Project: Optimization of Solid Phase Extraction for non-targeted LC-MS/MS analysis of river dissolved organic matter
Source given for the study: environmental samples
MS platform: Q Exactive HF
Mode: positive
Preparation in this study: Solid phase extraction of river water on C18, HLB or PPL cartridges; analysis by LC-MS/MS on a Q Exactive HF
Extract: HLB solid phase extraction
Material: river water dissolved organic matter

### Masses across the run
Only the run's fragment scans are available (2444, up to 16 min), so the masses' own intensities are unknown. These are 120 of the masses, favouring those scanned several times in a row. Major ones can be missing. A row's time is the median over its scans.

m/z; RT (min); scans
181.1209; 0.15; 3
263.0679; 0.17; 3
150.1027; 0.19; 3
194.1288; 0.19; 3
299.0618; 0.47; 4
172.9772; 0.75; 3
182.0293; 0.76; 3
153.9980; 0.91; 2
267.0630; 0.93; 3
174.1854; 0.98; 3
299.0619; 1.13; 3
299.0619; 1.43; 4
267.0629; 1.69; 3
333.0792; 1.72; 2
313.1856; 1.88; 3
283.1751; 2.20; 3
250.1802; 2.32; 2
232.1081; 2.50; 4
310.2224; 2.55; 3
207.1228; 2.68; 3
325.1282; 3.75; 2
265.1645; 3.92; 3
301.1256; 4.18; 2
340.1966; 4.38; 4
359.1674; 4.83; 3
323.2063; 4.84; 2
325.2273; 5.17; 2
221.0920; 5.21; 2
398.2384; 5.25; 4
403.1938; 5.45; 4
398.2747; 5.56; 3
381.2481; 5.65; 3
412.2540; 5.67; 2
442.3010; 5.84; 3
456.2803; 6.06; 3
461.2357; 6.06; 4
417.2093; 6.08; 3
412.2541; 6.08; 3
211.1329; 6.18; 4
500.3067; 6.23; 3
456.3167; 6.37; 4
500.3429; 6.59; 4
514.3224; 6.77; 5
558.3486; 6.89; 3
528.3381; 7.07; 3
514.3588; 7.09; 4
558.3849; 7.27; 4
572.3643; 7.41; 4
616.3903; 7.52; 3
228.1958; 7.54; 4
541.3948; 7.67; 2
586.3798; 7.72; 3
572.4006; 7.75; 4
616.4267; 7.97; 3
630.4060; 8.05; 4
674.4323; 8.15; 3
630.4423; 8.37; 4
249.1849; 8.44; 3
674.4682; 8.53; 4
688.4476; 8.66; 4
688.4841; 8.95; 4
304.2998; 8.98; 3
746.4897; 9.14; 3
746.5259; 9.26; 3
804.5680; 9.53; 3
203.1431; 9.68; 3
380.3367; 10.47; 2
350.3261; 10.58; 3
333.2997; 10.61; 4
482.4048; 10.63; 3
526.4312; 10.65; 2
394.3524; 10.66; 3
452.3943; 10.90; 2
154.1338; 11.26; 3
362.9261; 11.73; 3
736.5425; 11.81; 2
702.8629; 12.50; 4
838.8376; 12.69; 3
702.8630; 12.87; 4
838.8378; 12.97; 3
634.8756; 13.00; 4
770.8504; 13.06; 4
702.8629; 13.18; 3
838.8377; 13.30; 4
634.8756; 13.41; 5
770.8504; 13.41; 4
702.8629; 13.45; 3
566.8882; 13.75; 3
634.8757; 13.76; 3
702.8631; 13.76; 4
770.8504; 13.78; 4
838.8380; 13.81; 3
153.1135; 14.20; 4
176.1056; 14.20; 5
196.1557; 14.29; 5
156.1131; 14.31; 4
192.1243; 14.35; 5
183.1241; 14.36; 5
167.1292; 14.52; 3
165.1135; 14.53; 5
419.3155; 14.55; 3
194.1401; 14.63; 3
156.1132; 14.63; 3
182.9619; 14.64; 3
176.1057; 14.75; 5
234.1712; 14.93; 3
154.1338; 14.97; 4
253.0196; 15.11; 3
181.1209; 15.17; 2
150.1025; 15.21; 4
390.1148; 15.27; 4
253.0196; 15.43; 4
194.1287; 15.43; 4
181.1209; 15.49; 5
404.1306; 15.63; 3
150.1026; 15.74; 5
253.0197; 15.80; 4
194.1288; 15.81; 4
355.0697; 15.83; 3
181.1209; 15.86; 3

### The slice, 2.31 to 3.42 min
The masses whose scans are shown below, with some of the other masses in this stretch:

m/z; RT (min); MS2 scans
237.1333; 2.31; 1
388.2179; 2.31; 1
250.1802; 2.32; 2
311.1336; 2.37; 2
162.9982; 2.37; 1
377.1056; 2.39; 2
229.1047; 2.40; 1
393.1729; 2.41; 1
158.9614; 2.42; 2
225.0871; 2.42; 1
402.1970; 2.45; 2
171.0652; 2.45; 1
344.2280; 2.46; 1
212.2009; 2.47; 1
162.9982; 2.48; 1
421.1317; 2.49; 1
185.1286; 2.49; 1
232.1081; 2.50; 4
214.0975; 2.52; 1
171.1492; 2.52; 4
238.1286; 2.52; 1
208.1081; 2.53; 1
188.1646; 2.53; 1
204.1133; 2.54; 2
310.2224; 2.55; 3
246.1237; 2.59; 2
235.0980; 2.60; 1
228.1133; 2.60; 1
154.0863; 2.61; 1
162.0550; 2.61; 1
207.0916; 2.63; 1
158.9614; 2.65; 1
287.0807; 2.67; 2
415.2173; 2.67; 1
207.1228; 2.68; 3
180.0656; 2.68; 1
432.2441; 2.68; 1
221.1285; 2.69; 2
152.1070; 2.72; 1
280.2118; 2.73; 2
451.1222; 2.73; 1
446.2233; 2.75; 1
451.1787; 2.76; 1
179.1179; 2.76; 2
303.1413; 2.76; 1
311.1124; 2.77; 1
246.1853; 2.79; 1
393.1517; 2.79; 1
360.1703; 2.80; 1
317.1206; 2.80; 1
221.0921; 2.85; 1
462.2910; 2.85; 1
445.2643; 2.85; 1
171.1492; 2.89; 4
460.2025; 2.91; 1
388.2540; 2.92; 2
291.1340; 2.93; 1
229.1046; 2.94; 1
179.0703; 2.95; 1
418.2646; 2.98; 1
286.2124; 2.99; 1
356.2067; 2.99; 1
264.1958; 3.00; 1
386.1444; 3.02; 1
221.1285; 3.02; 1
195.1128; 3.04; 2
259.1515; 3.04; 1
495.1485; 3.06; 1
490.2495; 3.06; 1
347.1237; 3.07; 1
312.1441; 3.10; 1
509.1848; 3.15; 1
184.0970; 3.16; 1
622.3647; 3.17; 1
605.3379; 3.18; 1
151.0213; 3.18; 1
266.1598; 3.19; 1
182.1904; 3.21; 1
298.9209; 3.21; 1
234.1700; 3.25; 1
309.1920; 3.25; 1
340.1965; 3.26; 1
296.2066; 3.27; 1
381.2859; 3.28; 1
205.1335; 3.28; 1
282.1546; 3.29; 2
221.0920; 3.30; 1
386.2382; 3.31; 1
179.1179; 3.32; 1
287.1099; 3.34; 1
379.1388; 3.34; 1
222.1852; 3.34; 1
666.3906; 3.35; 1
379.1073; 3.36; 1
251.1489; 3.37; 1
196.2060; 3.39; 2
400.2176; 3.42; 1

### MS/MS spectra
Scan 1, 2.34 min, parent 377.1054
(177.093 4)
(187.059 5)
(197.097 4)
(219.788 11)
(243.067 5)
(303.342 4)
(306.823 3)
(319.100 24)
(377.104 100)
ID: Ion formula probably C13H22NaO11+. This ion alone may not settle the call.

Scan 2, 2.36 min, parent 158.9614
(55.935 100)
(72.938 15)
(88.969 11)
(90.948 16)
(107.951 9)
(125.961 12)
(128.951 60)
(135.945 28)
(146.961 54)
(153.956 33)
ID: Likely salt cluster ion. Estimated probability 0.80.

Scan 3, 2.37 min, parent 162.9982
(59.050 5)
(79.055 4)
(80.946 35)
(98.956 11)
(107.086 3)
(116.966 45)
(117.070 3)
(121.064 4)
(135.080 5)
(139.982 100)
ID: Likely inorganic or metal-containing ion. Estimated probability 0.80.

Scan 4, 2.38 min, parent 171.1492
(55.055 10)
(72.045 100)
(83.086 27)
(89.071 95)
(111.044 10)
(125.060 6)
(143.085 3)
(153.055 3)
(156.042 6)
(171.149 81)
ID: C9H19N2O+; most likely C9H18N2O as [M+H]+. No structure assigned. Estimated probability 0.88.
Peaks: 55.055 = C4H7+; 72.045 = C3H6NO+; 83.086 = C6H11+; 89.071 = C3H9N2O+; 171.149 = C9H19N2O+ precursor
Chance of each structure for C9H18N2O [M+H]+: 0.23 3-Cyclohexyl-1,1-dimethylurea, CN(C)C(=O)NC1CCCCC1; 0.77 not listed

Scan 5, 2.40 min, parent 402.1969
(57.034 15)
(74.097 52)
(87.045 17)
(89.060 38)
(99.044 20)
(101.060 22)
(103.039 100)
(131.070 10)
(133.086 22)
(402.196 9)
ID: Ion formula probably C15H32NO11+. Estimated probability 0.82.
Peaks: 57.034 = C3H5O+; 87.045 = C4H7O2+; 89.060 = C4H9O2+; 99.044 = C5H7O2+; 101.060 = C5H9O2+; 103.039 = C4H7O3+; 131.070 = C6H11O3+; 133.086 = C6H13O3+; 402.196 = C15H32NO11+ precursor

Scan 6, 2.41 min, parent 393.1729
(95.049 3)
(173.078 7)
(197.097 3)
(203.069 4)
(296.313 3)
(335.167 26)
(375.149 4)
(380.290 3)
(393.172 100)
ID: The ion is C15H30NaO10+. This ion alone may not settle the call.

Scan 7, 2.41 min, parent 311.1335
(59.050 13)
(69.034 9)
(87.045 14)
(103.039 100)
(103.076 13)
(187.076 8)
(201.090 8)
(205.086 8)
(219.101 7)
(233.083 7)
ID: Ion formula probably C12H23O9+. Estimated probability 0.76.
Peaks: 59.050 = C3H7O+; 69.034 = C4H5O+; 87.045 = C4H7O2+; 103.039 = C4H7O3+; 103.076 = C5H11O2+

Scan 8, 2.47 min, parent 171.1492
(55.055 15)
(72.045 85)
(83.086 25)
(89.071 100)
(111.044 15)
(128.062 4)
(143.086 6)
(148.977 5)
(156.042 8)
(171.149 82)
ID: C9H19N2O+; most likely C9H18N2O as [M+H]+. No structure assigned. Estimated probability 0.88.
Peaks: 55.055 = C4H7+; 72.045 = C3H6NO+; 83.086 = C6H11+; 89.071 = C3H9N2O+; 171.149 = C9H19N2O+ precursor
Chance of each structure for C9H18N2O [M+H]+: 0.23 3-Cyclohexyl-1,1-dimethylurea, CN(C)C(=O)NC1CCCCC1; 0.77 not listed

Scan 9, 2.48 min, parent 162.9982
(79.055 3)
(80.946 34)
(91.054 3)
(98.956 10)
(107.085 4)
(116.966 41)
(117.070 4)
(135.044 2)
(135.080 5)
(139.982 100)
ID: Likely inorganic or metal-containing ion. Estimated probability 0.80.

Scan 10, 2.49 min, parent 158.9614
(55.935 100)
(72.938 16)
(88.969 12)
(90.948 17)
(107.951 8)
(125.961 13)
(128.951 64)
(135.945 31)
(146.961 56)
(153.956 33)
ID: Likely salt cluster ion. Estimated probability 0.80.

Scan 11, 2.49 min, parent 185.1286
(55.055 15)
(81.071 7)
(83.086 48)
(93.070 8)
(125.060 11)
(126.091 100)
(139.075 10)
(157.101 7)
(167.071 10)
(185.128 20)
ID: C9H17N2O2+; most likely C9H16N2O2 as [M+H]+. No structure assigned. Estimated probability 0.74.
Peaks: 55.055 = C4H7+; 81.071 = C6H9+; 83.086 = C6H11+; 93.070 = C7H9+; 125.060 = C7H9O2+; 126.091 = C7H12NO+; 139.075 = C8H11O2+; 185.128 = C9H17N2O2+ precursor

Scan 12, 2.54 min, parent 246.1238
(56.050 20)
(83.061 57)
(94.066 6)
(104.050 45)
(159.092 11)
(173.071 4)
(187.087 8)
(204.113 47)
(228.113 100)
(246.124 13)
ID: 4-Acetamidoantipyrine, C13H15N3O2, [M+H]+, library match (level 2). SMILES CC(=O)Nc1c(C)n(C)n(-c2ccccc2)c1=O.
Peaks: 56.050 = C3H6N+; 83.061 = C4H7N2+; 94.066 = C6H8N+; 104.050 = C7H6N+; 159.092 = C10H11N2+; 173.071 = C10H9N2O+; 187.087 = C11H11N2O+ (piece *c1c(C)n(C)n(-c2ccccc2)c1=O); 204.113 = C11H14N3O+; 228.113 = C13H14N3O+; 246.124 = C13H16N3O2+ precursor

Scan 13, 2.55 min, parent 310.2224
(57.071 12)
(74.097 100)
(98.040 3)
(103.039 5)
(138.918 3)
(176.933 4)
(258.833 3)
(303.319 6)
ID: Ion formula probably C14H32NO6+. Estimated probability 0.89.
Peaks: 57.071 = C4H9+; 74.097 = C4H12N+; 103.039 = C4H7O3+

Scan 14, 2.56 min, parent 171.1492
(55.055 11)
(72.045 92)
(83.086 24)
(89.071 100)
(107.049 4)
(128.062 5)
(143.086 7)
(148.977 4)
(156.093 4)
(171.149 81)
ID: C9H19N2O+; most likely C9H18N2O as [M+H]+. No structure assigned. Estimated probability 0.89.
Peaks: 55.055 = C4H7+; 72.045 = C3H6NO+; 83.086 = C6H11+; 89.071 = C3H9N2O+; 171.149 = C9H19N2O+ precursor
Chance of each structure for C9H18N2O [M+H]+: 0.23 3-Cyclohexyl-1,1-dimethylurea, CN(C)C(=O)NC1CCCCC1; 0.77 not listed

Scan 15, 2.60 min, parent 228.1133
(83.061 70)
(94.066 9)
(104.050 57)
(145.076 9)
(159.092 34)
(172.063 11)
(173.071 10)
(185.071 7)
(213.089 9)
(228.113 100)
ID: Elutes with scan 12, and the two masses fit one molecule, C13H15N3O2, as [M+H]+ there and [M+H-H2O]+ here. The ion is then C13H14N3O+.
Peaks: 83.061 = C4H7N2+; 94.066 = C6H8N+; 104.050 = C7H6N+; 145.076 = C9H9N2+; 159.092 = C10H11N2+; 172.063 = C10H8N2O+•; 173.071 = C10H9N2O+; 185.071 = C11H9N2O+; 213.089 = C12H11N3O+•; 228.113 = C13H14N3O+ precursor

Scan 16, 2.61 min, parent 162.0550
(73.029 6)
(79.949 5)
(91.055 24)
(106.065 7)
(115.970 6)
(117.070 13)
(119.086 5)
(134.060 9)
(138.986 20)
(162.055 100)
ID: The ion is C9H8NO2+.

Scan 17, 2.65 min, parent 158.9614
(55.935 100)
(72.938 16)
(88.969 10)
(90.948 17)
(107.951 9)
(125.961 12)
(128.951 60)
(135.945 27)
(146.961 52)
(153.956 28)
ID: Likely salt cluster ion. Estimated probability 0.80.

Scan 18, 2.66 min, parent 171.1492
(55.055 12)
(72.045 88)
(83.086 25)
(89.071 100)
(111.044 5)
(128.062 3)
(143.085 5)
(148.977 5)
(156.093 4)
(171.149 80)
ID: C9H19N2O+; most likely C9H18N2O as [M+H]+. No structure assigned. Estimated probability 0.90.
Peaks: 55.055 = C4H7+; 72.045 = C3H6NO+; 83.086 = C6H11+; 89.071 = C3H9N2O+; 171.149 = C9H19N2O+ precursor
Chance of each structure for C9H18N2O [M+H]+: 0.24 3-Cyclohexyl-1,1-dimethylurea, CN(C)C(=O)NC1CCCCC1; 0.76 not listed

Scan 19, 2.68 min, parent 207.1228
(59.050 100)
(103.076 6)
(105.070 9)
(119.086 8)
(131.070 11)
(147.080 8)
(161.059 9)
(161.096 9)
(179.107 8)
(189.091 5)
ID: C9H19O5+; most likely C9H18O5 as [M+H]+. No structure assigned. Estimated probability 0.84.
Peaks: 59.050 = C3H7O+; 103.076 = C5H11O2+; 105.070 = C8H9+; 131.070 = C6H11O3+

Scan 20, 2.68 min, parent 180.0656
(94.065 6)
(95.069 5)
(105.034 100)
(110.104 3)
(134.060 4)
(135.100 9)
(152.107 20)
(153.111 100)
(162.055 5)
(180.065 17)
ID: The ion is C9H10NO3+.

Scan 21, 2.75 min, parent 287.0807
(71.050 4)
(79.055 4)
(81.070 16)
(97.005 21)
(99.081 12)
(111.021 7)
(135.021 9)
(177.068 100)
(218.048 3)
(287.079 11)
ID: Likely CCC1(COP(C)(=O)OC)COP(C)(=O)OC1 (C9H20O6P2, [M+H]+). Estimated probability 0.77.
Peaks: 79.055 = C6H7+; 81.070 = C6H9+; 97.005 = CH6O3P+; 99.081 = C6H11O+; 111.021 = C2H8O3P+; 135.021 = C4H8O3P+; 177.068 = C7H14O3P+ (piece *CC1(CC)COP(C)(=O)OC1); 287.079 = C9H21O6P2+ precursor
Chance of each structure for C9H20O6P2 [M+H]+: 0.77 CCC1(COP(C)(=O)OC)COP(C)(=O)OC1; 0.23 not listed

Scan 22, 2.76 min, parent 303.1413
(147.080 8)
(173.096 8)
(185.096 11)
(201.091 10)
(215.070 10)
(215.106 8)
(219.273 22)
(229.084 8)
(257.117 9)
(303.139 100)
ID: By mass alone: 173.096 C12H13O+, 147.080 C10H11O+.

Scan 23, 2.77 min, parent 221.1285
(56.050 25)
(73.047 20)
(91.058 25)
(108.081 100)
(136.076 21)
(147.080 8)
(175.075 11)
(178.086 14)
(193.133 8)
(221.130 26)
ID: C12H17N2O2+; most likely C12H16N2O2 as [M+H]+. No structure assigned. Estimated probability 0.75.
Peaks: 56.050 = C3H6N+; 108.081 = C7H10N+; 136.076 = C8H10NO+; 147.080 = C10H11O+; 175.075 = C11H11O2+; 178.086 = C10H12NO2+; 193.133 = C11H17N2O+; 221.130 = C12H17N2O2+ precursor

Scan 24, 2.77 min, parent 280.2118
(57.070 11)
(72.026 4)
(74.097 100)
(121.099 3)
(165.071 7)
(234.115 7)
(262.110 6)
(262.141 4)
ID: Ion formula probably C13H30NO5+. Estimated probability 0.83.
Peaks: 57.070 = C4H9+; 74.097 = C4H12N+

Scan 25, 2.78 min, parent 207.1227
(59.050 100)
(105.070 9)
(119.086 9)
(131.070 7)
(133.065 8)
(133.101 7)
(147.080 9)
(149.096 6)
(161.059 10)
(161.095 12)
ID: C9H19O5+; most likely C9H18O5 as [M+H]+. No structure assigned. Estimated probability 0.83.
Peaks: 59.050 = C3H7O+; 105.070 = C8H9+; 131.070 = C6H11O3+

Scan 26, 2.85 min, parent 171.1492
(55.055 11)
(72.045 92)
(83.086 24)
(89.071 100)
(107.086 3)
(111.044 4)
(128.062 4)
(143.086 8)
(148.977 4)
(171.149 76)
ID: C9H19N2O+; most likely C9H18N2O as [M+H]+. No structure assigned. Estimated probability 0.89.
Peaks: 55.055 = C4H7+; 72.045 = C3H6NO+; 83.086 = C6H11+; 89.071 = C3H9N2O+; 171.149 = C9H19N2O+ precursor
Chance of each structure for C9H18N2O [M+H]+: 0.23 3-Cyclohexyl-1,1-dimethylurea, CN(C)C(=O)NC1CCCCC1; 0.77 not listed

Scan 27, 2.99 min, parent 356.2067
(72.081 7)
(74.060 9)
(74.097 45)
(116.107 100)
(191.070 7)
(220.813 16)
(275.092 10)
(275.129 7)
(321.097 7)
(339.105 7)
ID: C18H30NO6+; most likely C18H29NO6 as [M+H]+. No structure assigned. Estimated probability 0.88.
Peaks: 72.081 = C4H10N+; 74.060 = C3H8NO+; 74.097 = C4H12N+; 116.107 = C6H14NO+; 191.070 = C11H11O3+
Chance of each structure for C18H29NO6 [M+H]+: 0.18 CC(C)NCC(O)COc1ccc(COCCOC(C)C(=O)O)cc1; 0.82 not listed

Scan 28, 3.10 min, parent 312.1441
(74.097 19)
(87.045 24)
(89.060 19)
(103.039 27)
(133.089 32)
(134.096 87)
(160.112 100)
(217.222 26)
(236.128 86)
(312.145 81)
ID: C15H22NO6+; most likely C15H21NO6 as [M+H]+. No structure assigned. Estimated probability 0.92.
Peaks: 74.097 = C4H12N+; 87.045 = C4H7O2+; 89.060 = C4H9O2+; 103.039 = C4H7O3+; 133.089 = C9H11N+•; 134.096 = C9H12N+; 160.112 = C11H14N+; 236.128 = C13H18NO3+; 312.145 = C15H22NO6+ precursor
Chance of each structure for C15H21NO6 [M+H]+: 0.06 Cc1cccc(N(CCOCC(=O)O)CCOCC(=O)O)c1 (in silico); 0.03 Cc1ccc(N(CCOCC(=O)O)CCOCC(=O)O)cc1 (in silico); 0.03 COC(=O)OCCN(CCOC(=O)OC)c1cccc(C)c1; 0.88 not listed

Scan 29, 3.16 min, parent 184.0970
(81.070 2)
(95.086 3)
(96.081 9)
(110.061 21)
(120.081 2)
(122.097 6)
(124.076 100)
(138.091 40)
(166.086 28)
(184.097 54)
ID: C9H14NO3+; most likely C9H13NO3 as [M+H]+. No structure assigned. Estimated probability 0.91.
Peaks: 96.081 = C6H10N+; 110.061 = C6H8NO+; 122.097 = C8H12N+; 124.076 = C7H10NO+; 138.091 = C8H12NO+; 166.086 = C9H12NO2+; 184.097 = C9H14NO3+ precursor
Chance of each structure for C9H13NO3 [M+H]+: 0.07 CC1(C)OC(=O)C2C(=O)NCCC21; 0.04 O=C(O)CC12CCCN1C(=O)CC2 (in silico); 0.89 not listed

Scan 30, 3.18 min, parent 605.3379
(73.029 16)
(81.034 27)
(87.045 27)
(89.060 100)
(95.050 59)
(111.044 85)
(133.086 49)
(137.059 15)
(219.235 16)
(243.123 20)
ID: C26H53O15+ fits the precursor's mass; [M+H]+ of C26H52O15. Structure not assigned.
Peaks: 73.029 = C3H5O2+; 81.034 = C5H5O+; 87.045 = C4H7O2+; 89.060 = C4H9O2+; 95.050 = C6H7O+; 111.044 = C6H7O2+; 133.086 = C6H13O3+; 137.059 = C8H9O2+; 243.123 = C12H19O5+

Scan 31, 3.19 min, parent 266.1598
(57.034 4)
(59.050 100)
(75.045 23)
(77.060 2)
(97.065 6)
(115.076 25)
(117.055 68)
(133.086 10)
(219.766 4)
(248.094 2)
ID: C11H24NO6+; most likely C11H20O6 as [M+NH4]+. No structure assigned. Estimated probability 0.92.
Peaks: 59.050 = C3H7O+; 75.045 = C3H7O2+; 97.065 = C6H9O+; 115.076 = C6H11O2+; 117.055 = C5H9O3+; 133.086 = C6H13O3+

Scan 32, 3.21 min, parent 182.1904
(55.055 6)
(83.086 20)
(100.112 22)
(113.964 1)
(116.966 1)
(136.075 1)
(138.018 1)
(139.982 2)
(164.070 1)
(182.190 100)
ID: The ion is C12H24N+. Estimated probability 1.00.
Peaks: 55.055 = C4H7+; 83.086 = C6H11+; 100.112 = C6H14N+; 182.190 = C12H24N+ precursor

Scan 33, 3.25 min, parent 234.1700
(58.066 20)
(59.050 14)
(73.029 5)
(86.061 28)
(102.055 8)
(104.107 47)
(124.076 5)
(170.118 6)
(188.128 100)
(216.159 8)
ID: The ion is C11H24NO4+. Estimated probability 1.00.
Peaks: 58.066 = C3H8N+; 59.050 = C3H7O+; 73.029 = C3H5O2+; 86.061 = C4H8NO+; 102.055 = C4H8NO2+; 104.107 = C5H14NO+; 124.076 = C7H10NO+; 170.118 = C9H16NO2+; 188.128 = C9H18NO3+; 216.159 = C11H22NO3+

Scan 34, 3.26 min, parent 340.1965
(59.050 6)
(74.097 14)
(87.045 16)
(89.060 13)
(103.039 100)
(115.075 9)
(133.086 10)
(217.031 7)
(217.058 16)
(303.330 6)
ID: The ion is C14H30NO8+. Estimated probability 0.99.
Peaks: 59.050 = C3H7O+; 87.045 = C4H7O2+; 89.060 = C4H9O2+; 103.039 = C4H7O3+; 115.075 = C6H11O2+; 133.086 = C6H13O3+
Chance of each structure for C14H26O8 [M+NH4]+: 0.13 1,4,7,10,13,16,19-heptaoxacyclohenicosan-2-one, O=C1COCCOCCOCCOCCOCCOCCO1; 0.05 C=COCCOCCOCCOCCOCCOCC(=O)O; 0.03 CC(C)(C)OC(=O)COCCOCCOCCOCC(=O)O; 0.79 not listed

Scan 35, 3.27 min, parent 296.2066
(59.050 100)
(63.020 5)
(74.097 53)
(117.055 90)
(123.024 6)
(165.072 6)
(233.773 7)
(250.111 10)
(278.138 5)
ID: The ion is C13H30NO6+. Estimated probability 0.97.
Peaks: 59.050 = C3H7O+; 117.055 = C5H9O3+

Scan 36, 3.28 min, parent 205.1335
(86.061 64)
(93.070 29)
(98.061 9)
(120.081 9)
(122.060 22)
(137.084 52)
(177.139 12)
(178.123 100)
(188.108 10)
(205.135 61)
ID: The ion is C12H17N2O+. Estimated probability 0.96.
Peaks: 86.061 = C4H8NO+; 93.070 = C7H9+; 98.061 = C5H8NO+; 120.081 = C8H10N+; 122.060 = C7H8NO+; 137.084 = C8H11NO+•; 177.139 = C11H17N2+; 178.123 = C11H16NO+; 188.108 = C12H14NO+; 205.135 = C12H17N2O+ precursor

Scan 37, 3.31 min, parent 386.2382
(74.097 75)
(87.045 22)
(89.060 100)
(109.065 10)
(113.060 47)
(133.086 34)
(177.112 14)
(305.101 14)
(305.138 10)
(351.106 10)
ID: The ion is C16H36NO9+. This scan alone may not settle the call. Estimated probability 0.96.
Peaks: 87.045 = C4H7O2+; 89.060 = C4H9O2+; 109.065 = C7H9O+; 113.060 = C6H9O2+; 133.086 = C6H13O3+; 177.112 = C8H17O4+

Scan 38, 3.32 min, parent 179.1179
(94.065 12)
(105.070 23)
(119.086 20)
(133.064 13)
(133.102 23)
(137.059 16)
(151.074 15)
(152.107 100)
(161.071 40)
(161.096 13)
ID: The ion is C10H15N2O+. Estimated probability 1.00.
Peaks: 94.065 = C6H8N+; 105.070 = C8H9+; 119.086 = C9H11+; 133.064 = C9H9O+; 152.107 = C9H14NO+

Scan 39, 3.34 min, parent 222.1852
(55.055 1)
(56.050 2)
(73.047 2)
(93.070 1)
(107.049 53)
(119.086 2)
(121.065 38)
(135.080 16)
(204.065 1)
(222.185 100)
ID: The ion is C14H24NO+. Estimated probability 1.00.
Peaks: 107.049 = C7H7O+; 121.065 = C8H9O+; 135.080 = C9H11O+; 222.185 = C14H24NO+ precursor

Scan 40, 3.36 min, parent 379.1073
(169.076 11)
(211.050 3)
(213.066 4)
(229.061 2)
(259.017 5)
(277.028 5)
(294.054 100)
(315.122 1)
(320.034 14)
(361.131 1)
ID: Torasemidecarboxylic acid, C16H18N4O5S, [M+H]+, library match (level 2). SMILES CC(C)NC(=O)NS(=O)(=O)c1cnccc1Nc1cccc(C(=O)O)c1.
Peaks: 259.017 = C12H7N2O3S+; 277.028 = C12H9N2O4S+ (piece *S(=O)(=O)c1cnccc1Nc1cccc(C(=O)O)c1); 294.054 = C12H12N3O4S+ (piece *NS(=O)(=O)c1cnccc1Nc1cccc(C(=O)O)c1); 320.034 = C13H10N3O5S+ (piece *C(=O)NS(=O)(=O)c1cnccc1Nc1cccc(C(=O)O)c1)

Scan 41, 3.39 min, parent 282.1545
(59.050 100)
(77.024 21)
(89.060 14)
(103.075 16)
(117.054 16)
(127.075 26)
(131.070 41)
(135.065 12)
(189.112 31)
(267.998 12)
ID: C11H24NO7+; most likely C11H20O7 as [M+NH4]+. No structure assigned. Estimated probability 0.97.
Peaks: 59.050 = C3H7O+; 77.024 = C2H5O3+; 89.060 = C4H9O2+; 103.075 = C5H11O2+; 117.054 = C5H9O3+; 127.075 = C7H11O2+; 131.070 = C6H11O3+; 135.065 = C5H11O4+; 189.112 = C9H17O4+

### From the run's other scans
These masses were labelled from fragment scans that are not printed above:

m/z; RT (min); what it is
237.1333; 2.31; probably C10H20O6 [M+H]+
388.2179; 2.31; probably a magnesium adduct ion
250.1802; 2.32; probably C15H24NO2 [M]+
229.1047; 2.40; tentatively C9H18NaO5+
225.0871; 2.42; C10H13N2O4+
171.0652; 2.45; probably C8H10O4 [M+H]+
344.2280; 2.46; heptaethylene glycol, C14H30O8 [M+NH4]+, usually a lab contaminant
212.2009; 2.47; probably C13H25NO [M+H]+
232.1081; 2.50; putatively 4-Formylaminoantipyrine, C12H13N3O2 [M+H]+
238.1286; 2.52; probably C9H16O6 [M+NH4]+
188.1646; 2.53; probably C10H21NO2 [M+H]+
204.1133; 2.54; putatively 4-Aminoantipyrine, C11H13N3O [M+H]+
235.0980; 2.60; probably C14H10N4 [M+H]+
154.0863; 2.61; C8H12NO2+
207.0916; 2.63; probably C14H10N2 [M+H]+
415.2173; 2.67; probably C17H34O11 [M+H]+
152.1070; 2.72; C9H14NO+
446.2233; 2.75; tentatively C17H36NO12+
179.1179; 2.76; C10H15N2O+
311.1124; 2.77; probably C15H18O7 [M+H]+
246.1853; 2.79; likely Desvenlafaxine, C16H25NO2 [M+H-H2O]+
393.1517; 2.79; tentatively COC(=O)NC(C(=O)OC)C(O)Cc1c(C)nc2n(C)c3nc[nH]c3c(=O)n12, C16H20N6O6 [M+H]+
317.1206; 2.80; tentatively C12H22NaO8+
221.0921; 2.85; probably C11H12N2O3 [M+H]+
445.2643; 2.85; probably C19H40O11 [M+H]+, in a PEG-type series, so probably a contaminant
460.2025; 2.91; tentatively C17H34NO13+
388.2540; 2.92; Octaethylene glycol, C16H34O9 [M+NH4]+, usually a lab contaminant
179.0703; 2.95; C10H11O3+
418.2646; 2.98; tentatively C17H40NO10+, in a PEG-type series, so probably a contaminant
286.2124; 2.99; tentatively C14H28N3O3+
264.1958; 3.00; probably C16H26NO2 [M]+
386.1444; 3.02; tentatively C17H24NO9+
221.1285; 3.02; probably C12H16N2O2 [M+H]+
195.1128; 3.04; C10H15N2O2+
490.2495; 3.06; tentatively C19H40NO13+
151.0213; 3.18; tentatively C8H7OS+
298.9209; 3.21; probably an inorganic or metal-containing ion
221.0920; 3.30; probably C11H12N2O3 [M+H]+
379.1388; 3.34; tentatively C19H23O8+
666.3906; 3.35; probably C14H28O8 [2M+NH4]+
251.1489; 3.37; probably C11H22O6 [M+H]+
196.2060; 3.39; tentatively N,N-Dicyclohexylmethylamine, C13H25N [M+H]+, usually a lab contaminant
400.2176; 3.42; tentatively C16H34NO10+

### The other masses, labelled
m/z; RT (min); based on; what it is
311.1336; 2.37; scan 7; tentatively C12H23O9+
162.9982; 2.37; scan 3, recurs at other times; probably an inorganic or metal-containing ion (perhaps background, or a peak's tail)
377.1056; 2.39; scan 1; tentatively C13H22NaO11+
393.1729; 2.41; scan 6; probably C15H30NaO10+
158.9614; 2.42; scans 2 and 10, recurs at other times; probably a salt cluster ion (perhaps background, or a peak's tail)
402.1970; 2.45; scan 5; tentatively C15H32NO11+
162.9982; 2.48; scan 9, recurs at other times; probably an inorganic or metal-containing ion (perhaps background, or a peak's tail)
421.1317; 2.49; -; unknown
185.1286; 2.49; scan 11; probably C9H16N2O2 [M+H]+
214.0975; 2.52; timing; probably [M+H-H2O]+ of the molecule that gives 232.1081 (putatively 4-Formylaminoantipyrine)
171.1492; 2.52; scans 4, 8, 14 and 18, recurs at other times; probably C9H18N2O [M+H]+ (perhaps background, or a peak's tail)
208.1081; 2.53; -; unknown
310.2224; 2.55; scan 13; tentatively C14H32NO6+
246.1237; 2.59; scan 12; putatively 4-Acetamidoantipyrine, C13H15N3O2 [M+H]+
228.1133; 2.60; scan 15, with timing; probably [M+H-H2O]+ of the molecule that gives 246.1237 (putatively 4-Acetamidoantipyrine)
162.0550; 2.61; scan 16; probably C9H8NO2+
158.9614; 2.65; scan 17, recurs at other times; probably a salt cluster ion (perhaps background, or a peak's tail)
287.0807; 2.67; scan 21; likely CCC1(COP(C)(=O)OC)COP(C)(=O)OC1, C9H20O6P2 [M+H]+, usually a lab contaminant
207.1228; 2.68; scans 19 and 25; probably C9H18O5 [M+H]+
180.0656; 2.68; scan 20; probably C9H10NO3+
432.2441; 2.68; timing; probably [M+NH4]+ of the molecule that gives 415.2173 (C17H34O11)
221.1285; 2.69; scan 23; probably C12H16N2O2 [M+H]+
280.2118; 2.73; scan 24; tentatively C13H30NO5+
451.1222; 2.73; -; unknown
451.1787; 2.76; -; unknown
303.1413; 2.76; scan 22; unknown
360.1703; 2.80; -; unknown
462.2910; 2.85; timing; probably [M+NH4]+ of the molecule that gives 445.2643 (C19H40O11), in a PEG-type series, so probably a contaminant
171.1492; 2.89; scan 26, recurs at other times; probably C9H18N2O [M+H]+ (perhaps background, or a peak's tail)
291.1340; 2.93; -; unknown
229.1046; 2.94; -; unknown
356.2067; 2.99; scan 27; probably C18H29NO6 [M+H]+
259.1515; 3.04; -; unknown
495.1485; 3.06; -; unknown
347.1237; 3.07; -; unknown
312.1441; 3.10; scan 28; probably C15H21NO6 [M+H]+
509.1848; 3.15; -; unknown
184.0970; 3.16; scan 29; probably C9H13NO3 [M+H]+
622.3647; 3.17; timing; probably [M+NH4]+ of the molecule that gives 605.3379 (C26H52O15)
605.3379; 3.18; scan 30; probably C26H52O15 [M+H]+
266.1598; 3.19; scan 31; probably C11H20O6 [M+NH4]+
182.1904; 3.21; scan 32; C12H24N+
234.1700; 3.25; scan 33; C11H24NO4+
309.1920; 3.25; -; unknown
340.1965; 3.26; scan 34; C14H30NO8+
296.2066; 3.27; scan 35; C13H30NO6+
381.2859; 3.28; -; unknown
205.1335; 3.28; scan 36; C12H17N2O+
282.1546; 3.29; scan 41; probably C11H20O7 [M+NH4]+
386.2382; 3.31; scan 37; probably C16H36NO9+
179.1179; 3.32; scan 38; C10H15N2O+
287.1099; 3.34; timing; probably [M+Na]+ of the molecule that gives 282.1546 (C11H20O7)
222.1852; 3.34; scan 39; C14H24NO+
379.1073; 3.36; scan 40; putatively Torasemidecarboxylic acid, C16H18N4O5S [M+H]+

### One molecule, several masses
- At 2.50 min, 2 masses probably come from one molecule, putatively 4-Formylaminoantipyrine (C12H13N3O2): 232.1081 [M+H]+ and 214.0975 [M+H-H2O]+.
- At 2.59 min, 2 masses probably come from one molecule, putatively 4-Acetamidoantipyrine (C13H15N3O2): 246.1237 [M+H]+ and 228.1133 [M+H-H2O]+.
- At 2.67 min, 2 masses probably come from one molecule, C17H34O11: 415.2173 [M+H]+ and 432.2441 [M+NH4]+.
- At 2.85 min, 2 masses probably come from one molecule, C19H40O11, in a PEG-type series, so probably a contaminant: 445.2643 [M+H]+ and 462.2910 [M+NH4]+.
- At 3.18 min, 2 masses probably come from one molecule, C26H52O15: 605.3379 [M+H]+ and 622.3647 [M+NH4]+.
- At 3.29 min, 2 masses probably come from one molecule, C11H20O7: 282.1546 [M+NH4]+ and 287.1099 [M+Na]+.